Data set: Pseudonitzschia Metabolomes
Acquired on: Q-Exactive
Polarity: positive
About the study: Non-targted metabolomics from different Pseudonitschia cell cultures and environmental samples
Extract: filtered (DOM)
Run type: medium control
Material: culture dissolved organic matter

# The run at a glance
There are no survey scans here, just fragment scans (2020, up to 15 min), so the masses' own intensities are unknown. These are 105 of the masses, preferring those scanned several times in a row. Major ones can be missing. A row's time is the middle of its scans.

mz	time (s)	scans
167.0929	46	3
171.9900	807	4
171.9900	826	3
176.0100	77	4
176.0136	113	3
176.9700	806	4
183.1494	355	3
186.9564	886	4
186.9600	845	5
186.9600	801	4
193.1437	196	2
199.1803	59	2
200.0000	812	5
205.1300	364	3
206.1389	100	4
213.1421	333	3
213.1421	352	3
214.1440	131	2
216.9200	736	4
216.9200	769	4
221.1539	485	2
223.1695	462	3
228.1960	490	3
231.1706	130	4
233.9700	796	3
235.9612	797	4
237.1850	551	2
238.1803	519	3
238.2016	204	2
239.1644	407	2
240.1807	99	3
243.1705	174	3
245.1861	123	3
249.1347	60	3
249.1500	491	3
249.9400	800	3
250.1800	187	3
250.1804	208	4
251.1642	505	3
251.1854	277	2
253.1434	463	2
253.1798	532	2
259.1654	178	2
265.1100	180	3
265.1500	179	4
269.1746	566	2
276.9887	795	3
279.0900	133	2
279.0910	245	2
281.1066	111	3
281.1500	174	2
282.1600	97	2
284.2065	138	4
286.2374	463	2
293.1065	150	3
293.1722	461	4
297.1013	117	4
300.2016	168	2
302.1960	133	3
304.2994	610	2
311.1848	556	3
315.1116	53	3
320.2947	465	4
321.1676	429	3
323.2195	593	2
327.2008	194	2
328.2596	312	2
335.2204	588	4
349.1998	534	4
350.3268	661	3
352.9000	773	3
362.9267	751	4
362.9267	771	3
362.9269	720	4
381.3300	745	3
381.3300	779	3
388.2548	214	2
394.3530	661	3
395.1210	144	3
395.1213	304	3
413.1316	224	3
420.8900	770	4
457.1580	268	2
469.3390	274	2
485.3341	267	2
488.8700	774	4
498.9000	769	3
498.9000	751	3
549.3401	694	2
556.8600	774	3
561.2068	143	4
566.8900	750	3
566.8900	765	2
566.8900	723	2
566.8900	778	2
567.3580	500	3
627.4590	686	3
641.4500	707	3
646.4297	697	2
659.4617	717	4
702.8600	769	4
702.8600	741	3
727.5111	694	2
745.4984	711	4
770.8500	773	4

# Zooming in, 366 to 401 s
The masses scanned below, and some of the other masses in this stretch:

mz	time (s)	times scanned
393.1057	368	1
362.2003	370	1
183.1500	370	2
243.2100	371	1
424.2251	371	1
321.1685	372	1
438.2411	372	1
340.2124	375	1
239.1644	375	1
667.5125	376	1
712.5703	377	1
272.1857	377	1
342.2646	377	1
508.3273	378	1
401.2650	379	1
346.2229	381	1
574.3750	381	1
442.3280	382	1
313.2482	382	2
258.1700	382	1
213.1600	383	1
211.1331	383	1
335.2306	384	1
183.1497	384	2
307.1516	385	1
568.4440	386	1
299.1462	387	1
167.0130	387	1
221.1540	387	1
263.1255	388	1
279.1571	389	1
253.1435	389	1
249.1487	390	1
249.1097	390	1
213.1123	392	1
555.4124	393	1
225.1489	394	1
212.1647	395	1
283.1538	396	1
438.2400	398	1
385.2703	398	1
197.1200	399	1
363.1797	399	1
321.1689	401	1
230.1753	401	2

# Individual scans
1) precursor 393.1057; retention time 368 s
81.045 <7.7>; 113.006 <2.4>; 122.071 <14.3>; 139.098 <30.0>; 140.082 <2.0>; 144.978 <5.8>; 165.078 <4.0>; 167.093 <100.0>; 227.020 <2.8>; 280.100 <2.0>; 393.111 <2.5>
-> Formula candidates: C17H21N4O3S2+, score 0.61. The first would be C17H20N4O3S2 as [M+H]+. Assuming C17H21N4O3S2+: assigned product ions: 167.093 C7H11N4O+, 144.978 C5H5OS2+, 139.098 C6H11N4+, 122.071 C6H8N3+, 81.045 C4H5N2+. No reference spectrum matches.

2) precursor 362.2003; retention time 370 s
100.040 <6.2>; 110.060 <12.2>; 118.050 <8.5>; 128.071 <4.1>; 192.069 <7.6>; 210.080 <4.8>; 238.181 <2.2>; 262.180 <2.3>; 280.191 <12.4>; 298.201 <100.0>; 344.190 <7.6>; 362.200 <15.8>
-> Likely formula C17H31NO5S ([M+H]+, ion C17H32NO5S+). Another ion of the same compound would help confirm this. Confidence 0.79.
Assigned peaks: 100.040 C4H6NO2+; 110.060 C6H8NO+; 118.050 C4H8NO3+; 128.071 C6H10NO2+; 192.069 C7H14NO3S+; 210.080 C7H16NO4S+; 280.191 C16H26NO3+; 298.201 C16H28NO4+ (CH4OS lost); 344.190 C17H30NO4S+ (H2O lost); 362.200 C17H32NO5S+ precursor

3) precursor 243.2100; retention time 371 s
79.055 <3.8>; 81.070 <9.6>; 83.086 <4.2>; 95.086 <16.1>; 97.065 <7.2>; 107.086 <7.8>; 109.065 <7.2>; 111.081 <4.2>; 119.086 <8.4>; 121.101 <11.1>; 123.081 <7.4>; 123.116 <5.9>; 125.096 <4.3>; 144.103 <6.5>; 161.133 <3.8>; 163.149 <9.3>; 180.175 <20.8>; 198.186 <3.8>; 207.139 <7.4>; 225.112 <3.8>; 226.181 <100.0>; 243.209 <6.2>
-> Fragments with one fitting formula: 163.149 C12H19+, 121.101 C9H13+, 119.086 C9H11+, 107.086 C8H11+, 95.086 C7H11+, 81.070 C6H9+. No confident formula. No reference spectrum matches.

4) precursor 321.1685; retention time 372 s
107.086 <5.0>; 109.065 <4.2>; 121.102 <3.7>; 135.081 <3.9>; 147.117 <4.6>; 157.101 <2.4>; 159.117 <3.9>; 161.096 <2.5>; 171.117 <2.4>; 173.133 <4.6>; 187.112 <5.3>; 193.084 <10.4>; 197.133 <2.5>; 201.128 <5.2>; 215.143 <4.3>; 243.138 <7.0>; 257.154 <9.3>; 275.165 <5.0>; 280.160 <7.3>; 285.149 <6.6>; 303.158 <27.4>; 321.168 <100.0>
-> Precursor loses H2O to 303.158, 2 H2O to 285.149. Fragments with one fitting formula: 173.133 C13H17+, 171.117 C13H15+, 159.117 C12H15+, 157.101 C12H13+, 147.117 C11H15+, 135.081 C9H11O+, 121.102 C9H13+, 109.065 C7H9O+, 107.086 C8H11+. No confident formula. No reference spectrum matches.

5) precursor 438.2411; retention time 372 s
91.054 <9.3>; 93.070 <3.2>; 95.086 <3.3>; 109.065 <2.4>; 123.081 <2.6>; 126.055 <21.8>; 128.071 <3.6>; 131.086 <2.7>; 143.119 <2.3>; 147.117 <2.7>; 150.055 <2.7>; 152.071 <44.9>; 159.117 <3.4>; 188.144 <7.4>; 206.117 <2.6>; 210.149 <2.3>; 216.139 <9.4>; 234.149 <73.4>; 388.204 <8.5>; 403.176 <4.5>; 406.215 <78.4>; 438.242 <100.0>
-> Precursor loses CH4O to 406.215. Fragments with one fitting formula: 152.071 C8H10NO2+, 126.055 C6H8NO2+, 91.054 C7H7+. Formula candidates: C23H37NO5P+, score 0.16. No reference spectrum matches.

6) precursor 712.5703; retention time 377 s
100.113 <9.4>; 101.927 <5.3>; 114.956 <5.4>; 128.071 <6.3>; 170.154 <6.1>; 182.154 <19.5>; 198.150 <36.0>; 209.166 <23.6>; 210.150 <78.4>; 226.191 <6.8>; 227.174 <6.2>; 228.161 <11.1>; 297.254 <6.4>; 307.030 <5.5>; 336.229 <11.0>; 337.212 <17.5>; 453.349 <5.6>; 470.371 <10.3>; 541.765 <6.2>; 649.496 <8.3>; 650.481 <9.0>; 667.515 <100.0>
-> Fragments with one fitting formula: 170.154 C10H20NO+, 128.071 C6H10NO2+, 100.113 C6H14N+. No confident formula. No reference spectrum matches.

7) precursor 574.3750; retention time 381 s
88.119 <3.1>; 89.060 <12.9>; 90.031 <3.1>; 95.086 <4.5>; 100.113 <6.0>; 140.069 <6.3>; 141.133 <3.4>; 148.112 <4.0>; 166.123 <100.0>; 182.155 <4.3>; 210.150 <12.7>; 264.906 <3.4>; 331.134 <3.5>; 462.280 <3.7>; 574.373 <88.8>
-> Formula candidates: C33H52NO7+, score 0.62. Assuming C33H52NO7+: fragment formulas: 210.150 C12H20NO2+, 182.155 C11H20NO+, 166.123 C10H16NO+, 148.112 C10H14N+, 100.113 C6H14N+, 95.086 C7H11+. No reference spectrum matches.

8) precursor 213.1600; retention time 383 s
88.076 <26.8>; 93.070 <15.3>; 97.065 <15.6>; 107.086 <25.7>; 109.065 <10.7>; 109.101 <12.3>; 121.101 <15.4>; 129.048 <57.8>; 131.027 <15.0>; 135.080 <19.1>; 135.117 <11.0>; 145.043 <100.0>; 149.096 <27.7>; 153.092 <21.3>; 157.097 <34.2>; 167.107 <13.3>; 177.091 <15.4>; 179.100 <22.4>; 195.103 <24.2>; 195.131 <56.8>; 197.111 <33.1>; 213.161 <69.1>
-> Tentative composition C11H21N2O2+. This spectrum alone may not be enough to confirm it.

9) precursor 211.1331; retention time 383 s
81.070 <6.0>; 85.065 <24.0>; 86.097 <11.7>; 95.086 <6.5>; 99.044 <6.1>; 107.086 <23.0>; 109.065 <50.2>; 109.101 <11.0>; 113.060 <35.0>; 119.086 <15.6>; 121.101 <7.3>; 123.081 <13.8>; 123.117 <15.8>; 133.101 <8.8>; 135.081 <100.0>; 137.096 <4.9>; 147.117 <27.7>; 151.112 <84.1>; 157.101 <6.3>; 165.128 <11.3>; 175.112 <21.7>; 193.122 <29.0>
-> Precursor loses H2O to 193.122, 2 H2O to 175.112, C2H4O2 to 151.112, CH2O2 + H2O to 147.117. Fragments with one fitting formula: 165.128 C11H17O+, 151.112 C10H15O+, 147.117 C11H15+, 135.081 C9H11O+, 133.101 C10H13+, 123.117 C9H15+, 123.081 C8H11O+, 121.101 C9H13+, 119.086 C9H11+, 113.060 C6H9O2+, 109.101 C8H13+, 109.065 C7H9O+, 107.086 C8H11+, 99.044 C5H7O2+, 95.086 C7H11+, 86.097 C5H12N+, 85.065 C5H9O+, 81.070 C6H9+. No confident formula. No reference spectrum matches.

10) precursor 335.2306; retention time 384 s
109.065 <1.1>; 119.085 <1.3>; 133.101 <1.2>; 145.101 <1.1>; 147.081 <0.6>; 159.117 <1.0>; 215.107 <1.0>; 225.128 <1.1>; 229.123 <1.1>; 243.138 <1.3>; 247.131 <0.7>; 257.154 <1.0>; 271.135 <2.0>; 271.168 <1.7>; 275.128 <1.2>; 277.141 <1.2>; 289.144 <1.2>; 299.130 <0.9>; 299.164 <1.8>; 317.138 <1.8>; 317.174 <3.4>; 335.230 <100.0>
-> The ion is C17H32N2NaO3+. Another ion of the same compound would help confirm this.

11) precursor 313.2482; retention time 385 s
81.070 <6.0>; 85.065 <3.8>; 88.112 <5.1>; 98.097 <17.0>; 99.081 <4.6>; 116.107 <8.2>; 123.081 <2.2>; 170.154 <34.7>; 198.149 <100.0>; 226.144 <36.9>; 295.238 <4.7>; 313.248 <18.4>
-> Likely formula C17H32N2O3 ([M+H]+, ion C17H33N2O3+). Confidence 0.86.
Assigned peaks: 81.070 C6H9+; 88.112 C5H14N+; 98.097 C6H12N+; 99.081 C6H11O+; 116.107 C6H14NO+; 170.154 C10H20NO+; 198.149 C11H20NO2+; 226.144 C12H20NO3+ (C5H13N lost); 295.238 C17H31N2O2+ (H2O lost); 313.248 C17H33N2O3+ precursor
Chance of each structure for C17H32N2O3 [M+H]+: CCCCCNC(=O)CCCCC(=O)NCCCCCC=O (in silico): 11%; not listed: 89%

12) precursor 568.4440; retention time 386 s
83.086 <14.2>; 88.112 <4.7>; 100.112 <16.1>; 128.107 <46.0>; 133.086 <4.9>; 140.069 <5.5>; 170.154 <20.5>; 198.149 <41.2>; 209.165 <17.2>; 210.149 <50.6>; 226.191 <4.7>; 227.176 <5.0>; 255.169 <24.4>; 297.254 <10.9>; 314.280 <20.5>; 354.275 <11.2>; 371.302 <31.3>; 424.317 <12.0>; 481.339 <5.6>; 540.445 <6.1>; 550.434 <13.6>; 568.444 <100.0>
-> Likely formula C30H57N5O5 ([M+H]+, ion C30H58N5O5+). Confidence 0.88.
Assigned peaks: 83.086 C6H11+; 88.112 C5H14N+; 100.112 C6H14N+; 128.107 C7H14NO+; 140.069 C5H8N4O+•; 170.154 C10H20NO+; 198.149 C11H20NO2+; 209.165 C12H21N2O+; 210.149 C12H20NO2+; 226.191 C12H24N3O+; 227.176 C12H23N2O2+; 255.169 C11H21N5O2+•; 297.254 C17H33N2O2+; 314.280 C17H36N3O2+; 354.275 C19H36N3O3+; 371.302 C19H39N4O3+; 424.317 C23H42N3O4+; 481.339 C25H45N4O5+ (C5H13N lost); 550.434 C30H56N5O4+ (H2O lost); 568.444 C30H58N5O5+ precursor

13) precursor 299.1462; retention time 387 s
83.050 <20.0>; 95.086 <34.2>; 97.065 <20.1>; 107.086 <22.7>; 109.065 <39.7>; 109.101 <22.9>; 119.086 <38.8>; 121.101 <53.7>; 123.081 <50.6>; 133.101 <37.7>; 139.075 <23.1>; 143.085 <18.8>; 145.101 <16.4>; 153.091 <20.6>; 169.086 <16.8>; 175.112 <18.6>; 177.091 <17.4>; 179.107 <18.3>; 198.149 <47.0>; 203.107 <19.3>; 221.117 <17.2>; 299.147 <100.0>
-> Fragments with one fitting formula: 145.101 C11H13+, 143.085 C11H11+, 133.101 C10H13+, 123.081 C8H11O+, 121.101 C9H13+, 119.086 C9H11+, 109.101 C8H13+, 109.065 C7H9O+, 107.086 C8H11+, 97.065 C6H9O+, 95.086 C7H11+, 83.050 C5H7O+. No confident formula. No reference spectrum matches.

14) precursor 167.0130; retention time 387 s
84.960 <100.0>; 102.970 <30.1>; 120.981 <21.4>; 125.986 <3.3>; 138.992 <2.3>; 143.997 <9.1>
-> Reads as inorganic or metal-containing ion. Confidence 0.80.

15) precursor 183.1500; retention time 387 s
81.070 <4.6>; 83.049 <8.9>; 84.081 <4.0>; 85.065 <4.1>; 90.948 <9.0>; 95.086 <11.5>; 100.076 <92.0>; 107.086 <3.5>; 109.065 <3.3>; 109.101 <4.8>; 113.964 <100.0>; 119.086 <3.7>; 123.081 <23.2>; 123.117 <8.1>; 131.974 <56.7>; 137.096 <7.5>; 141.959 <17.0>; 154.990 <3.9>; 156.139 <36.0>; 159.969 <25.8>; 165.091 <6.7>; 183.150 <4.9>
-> Likely formula C10H18N2O ([M+H]+, ion C10H19N2O+). Much of the strong signal is not assigned to this ion.

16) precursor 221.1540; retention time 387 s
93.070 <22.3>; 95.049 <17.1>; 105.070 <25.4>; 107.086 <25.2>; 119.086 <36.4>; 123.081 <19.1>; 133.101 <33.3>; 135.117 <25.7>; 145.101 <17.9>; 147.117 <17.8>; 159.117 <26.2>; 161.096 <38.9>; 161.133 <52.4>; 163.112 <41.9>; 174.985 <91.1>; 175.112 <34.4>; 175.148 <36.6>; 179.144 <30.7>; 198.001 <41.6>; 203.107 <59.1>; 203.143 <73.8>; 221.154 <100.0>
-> The ion is C14H21O2+. Confidence 1.00.
Assigned peaks: 93.070 C7H9+; 95.049 C6H7O+; 105.070 C8H9+; 107.086 C8H11+; 119.086 C9H11+; 123.081 C8H11O+ (C6H10O lost); 133.101 C10H13+ (C4H8O2 lost); 135.117 C10H15+ (C4H6O2 lost); 145.101 C11H13+ (C3H8O2 lost); 147.117 C11H15+ (C3H6O2 lost); 159.117 C12H15+ (C2H6O2 lost); 161.096 C11H13O+ (C3H8O lost); 161.133 C12H17+ (C2H4O2 lost); 163.112 C11H15O+ (C3H6O lost); 175.112 C12H15O+ (C2H6O lost); 175.148 C13H19+ (CH2O2 lost); 179.144 C12H19O+ (C2H2O lost); 203.143 C14H19O+ (H2O lost); 221.154 C14H21O2+ precursor

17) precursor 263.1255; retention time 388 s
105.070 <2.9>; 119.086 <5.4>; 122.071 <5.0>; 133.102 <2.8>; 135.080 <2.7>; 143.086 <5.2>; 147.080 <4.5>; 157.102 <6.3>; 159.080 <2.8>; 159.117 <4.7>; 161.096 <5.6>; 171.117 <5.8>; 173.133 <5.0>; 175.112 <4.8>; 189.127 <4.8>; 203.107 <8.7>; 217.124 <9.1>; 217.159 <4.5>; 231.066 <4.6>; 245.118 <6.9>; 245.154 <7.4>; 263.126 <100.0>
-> Tentative composition C13H20NaO4+. This spectrum alone may not be enough to confirm it. Confidence 0.74.
Assigned peaks: 105.070 C8H9+; 119.086 C9H11+; 133.102 C10H13+; 135.080 C9H11O+; 143.086 C11H11+; 147.080 C10H11O+; 157.102 C12H13+; 159.080 C11H11O+; 159.117 C12H15+; 161.096 C11H13O+; 171.117 C13H15+; 175.112 C12H15O+; 189.127 C13H17O+; 203.107 C13H15O2+; 263.126 C13H20NaO4+ precursor

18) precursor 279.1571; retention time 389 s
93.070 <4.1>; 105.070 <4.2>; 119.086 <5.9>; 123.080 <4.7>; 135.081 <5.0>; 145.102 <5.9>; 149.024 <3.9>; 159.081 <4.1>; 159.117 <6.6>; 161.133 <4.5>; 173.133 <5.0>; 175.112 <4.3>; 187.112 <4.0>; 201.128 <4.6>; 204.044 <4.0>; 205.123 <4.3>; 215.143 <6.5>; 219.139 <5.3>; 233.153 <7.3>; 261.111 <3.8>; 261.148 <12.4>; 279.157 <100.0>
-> Tentative composition C14H24NaO4+. This spectrum alone may not be enough to confirm it. Confidence 0.61.
Assigned peaks: 93.070 C7H9+; 105.070 C8H9+; 119.086 C9H11+; 123.080 C8H11O+; 135.081 C9H11O+; 145.102 C11H13+; 159.081 C11H11O+; 159.117 C12H15+; 161.133 C12H17+; 173.133 C13H17+; 175.112 C12H15O+; 187.112 C13H15O+; 201.128 C14H17O+; 205.123 C13H17O2+; 219.139 C14H19O2+; 279.157 C14H24NaO4+ precursor

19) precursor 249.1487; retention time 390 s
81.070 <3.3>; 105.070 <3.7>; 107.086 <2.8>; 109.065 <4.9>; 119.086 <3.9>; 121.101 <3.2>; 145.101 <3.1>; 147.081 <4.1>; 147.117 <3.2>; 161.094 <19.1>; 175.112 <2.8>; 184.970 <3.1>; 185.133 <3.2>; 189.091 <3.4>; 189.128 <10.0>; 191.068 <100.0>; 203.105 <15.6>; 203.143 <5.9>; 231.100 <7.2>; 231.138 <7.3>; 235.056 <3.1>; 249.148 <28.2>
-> The ion is C15H21O3+. Much of the strong signal is not assigned to this ion.

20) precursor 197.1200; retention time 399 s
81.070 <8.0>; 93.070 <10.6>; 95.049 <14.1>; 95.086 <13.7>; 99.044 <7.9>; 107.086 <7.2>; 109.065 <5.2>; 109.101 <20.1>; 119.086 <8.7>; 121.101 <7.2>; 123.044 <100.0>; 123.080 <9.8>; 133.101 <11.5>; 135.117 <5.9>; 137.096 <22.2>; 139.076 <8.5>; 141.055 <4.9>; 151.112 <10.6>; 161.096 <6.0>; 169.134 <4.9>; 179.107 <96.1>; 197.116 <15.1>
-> No confident formula. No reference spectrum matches.

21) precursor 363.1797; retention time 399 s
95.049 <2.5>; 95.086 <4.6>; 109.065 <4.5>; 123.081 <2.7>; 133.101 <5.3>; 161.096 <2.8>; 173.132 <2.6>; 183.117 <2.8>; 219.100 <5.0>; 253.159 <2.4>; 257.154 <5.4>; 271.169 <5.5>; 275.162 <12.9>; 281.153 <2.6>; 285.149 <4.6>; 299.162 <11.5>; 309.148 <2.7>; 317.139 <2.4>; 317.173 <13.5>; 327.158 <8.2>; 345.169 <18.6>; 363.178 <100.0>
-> Precursor loses H2O to 345.169, 2 H2O to 327.158, 3 H2O to 309.148, C6H12O6 to 183.117. Fragments with one fitting formula: 173.132 C13H17+, 133.101 C10H13+, 123.081 C8H11O+, 109.065 C7H9O+, 95.086 C7H11+, 95.049 C6H7O+. No confident formula. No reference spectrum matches.

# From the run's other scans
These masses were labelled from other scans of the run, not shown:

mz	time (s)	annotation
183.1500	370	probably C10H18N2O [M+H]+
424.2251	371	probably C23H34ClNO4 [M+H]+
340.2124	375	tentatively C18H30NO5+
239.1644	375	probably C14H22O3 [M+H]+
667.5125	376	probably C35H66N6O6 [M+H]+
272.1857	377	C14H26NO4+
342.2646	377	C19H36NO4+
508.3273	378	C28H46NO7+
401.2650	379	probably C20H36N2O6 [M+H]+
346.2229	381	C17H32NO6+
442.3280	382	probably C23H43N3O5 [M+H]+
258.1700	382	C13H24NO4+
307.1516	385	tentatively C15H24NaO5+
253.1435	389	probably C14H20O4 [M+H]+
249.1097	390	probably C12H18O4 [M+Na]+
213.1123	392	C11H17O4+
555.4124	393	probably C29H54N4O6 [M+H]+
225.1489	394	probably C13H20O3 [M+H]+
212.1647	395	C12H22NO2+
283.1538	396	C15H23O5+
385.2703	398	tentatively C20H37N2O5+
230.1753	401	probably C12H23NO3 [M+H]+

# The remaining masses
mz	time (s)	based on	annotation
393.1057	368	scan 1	unlabelled
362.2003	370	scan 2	probably C17H31NO5S [M+H]+
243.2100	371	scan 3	unlabelled
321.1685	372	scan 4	unlabelled
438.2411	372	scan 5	unlabelled
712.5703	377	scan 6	unlabelled
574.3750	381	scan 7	unlabelled
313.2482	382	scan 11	probably C17H32N2O3 [M+H]+
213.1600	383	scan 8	tentatively C11H21N2O2+
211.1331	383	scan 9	unlabelled
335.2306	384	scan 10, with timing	probably [M+Na]+ of the molecule that gives 313.2482 (C17H32N2O3)
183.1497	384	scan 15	probably C10H18N2O [M+H]+ (the spectrum may be mixed)
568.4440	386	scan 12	probably C30H57N5O5 [M+H]+
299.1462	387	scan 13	unlabelled
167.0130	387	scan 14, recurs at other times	probably an inorganic or metal-containing ion (perhaps background, or a peak's tail)
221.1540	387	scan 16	C14H21O2+
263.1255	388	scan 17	tentatively C13H20NaO4+
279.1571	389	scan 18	tentatively C14H24NaO4+
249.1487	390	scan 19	probably C15H21O3+ (the spectrum may be mixed)
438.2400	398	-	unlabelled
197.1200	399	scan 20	unlabelled
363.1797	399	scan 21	unlabelled
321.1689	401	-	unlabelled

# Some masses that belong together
- At 382 s, 2 masses probably come from one molecule, C17H32N2O3: 313.2482 [M+H]+ and 335.2306 [M+Na]+.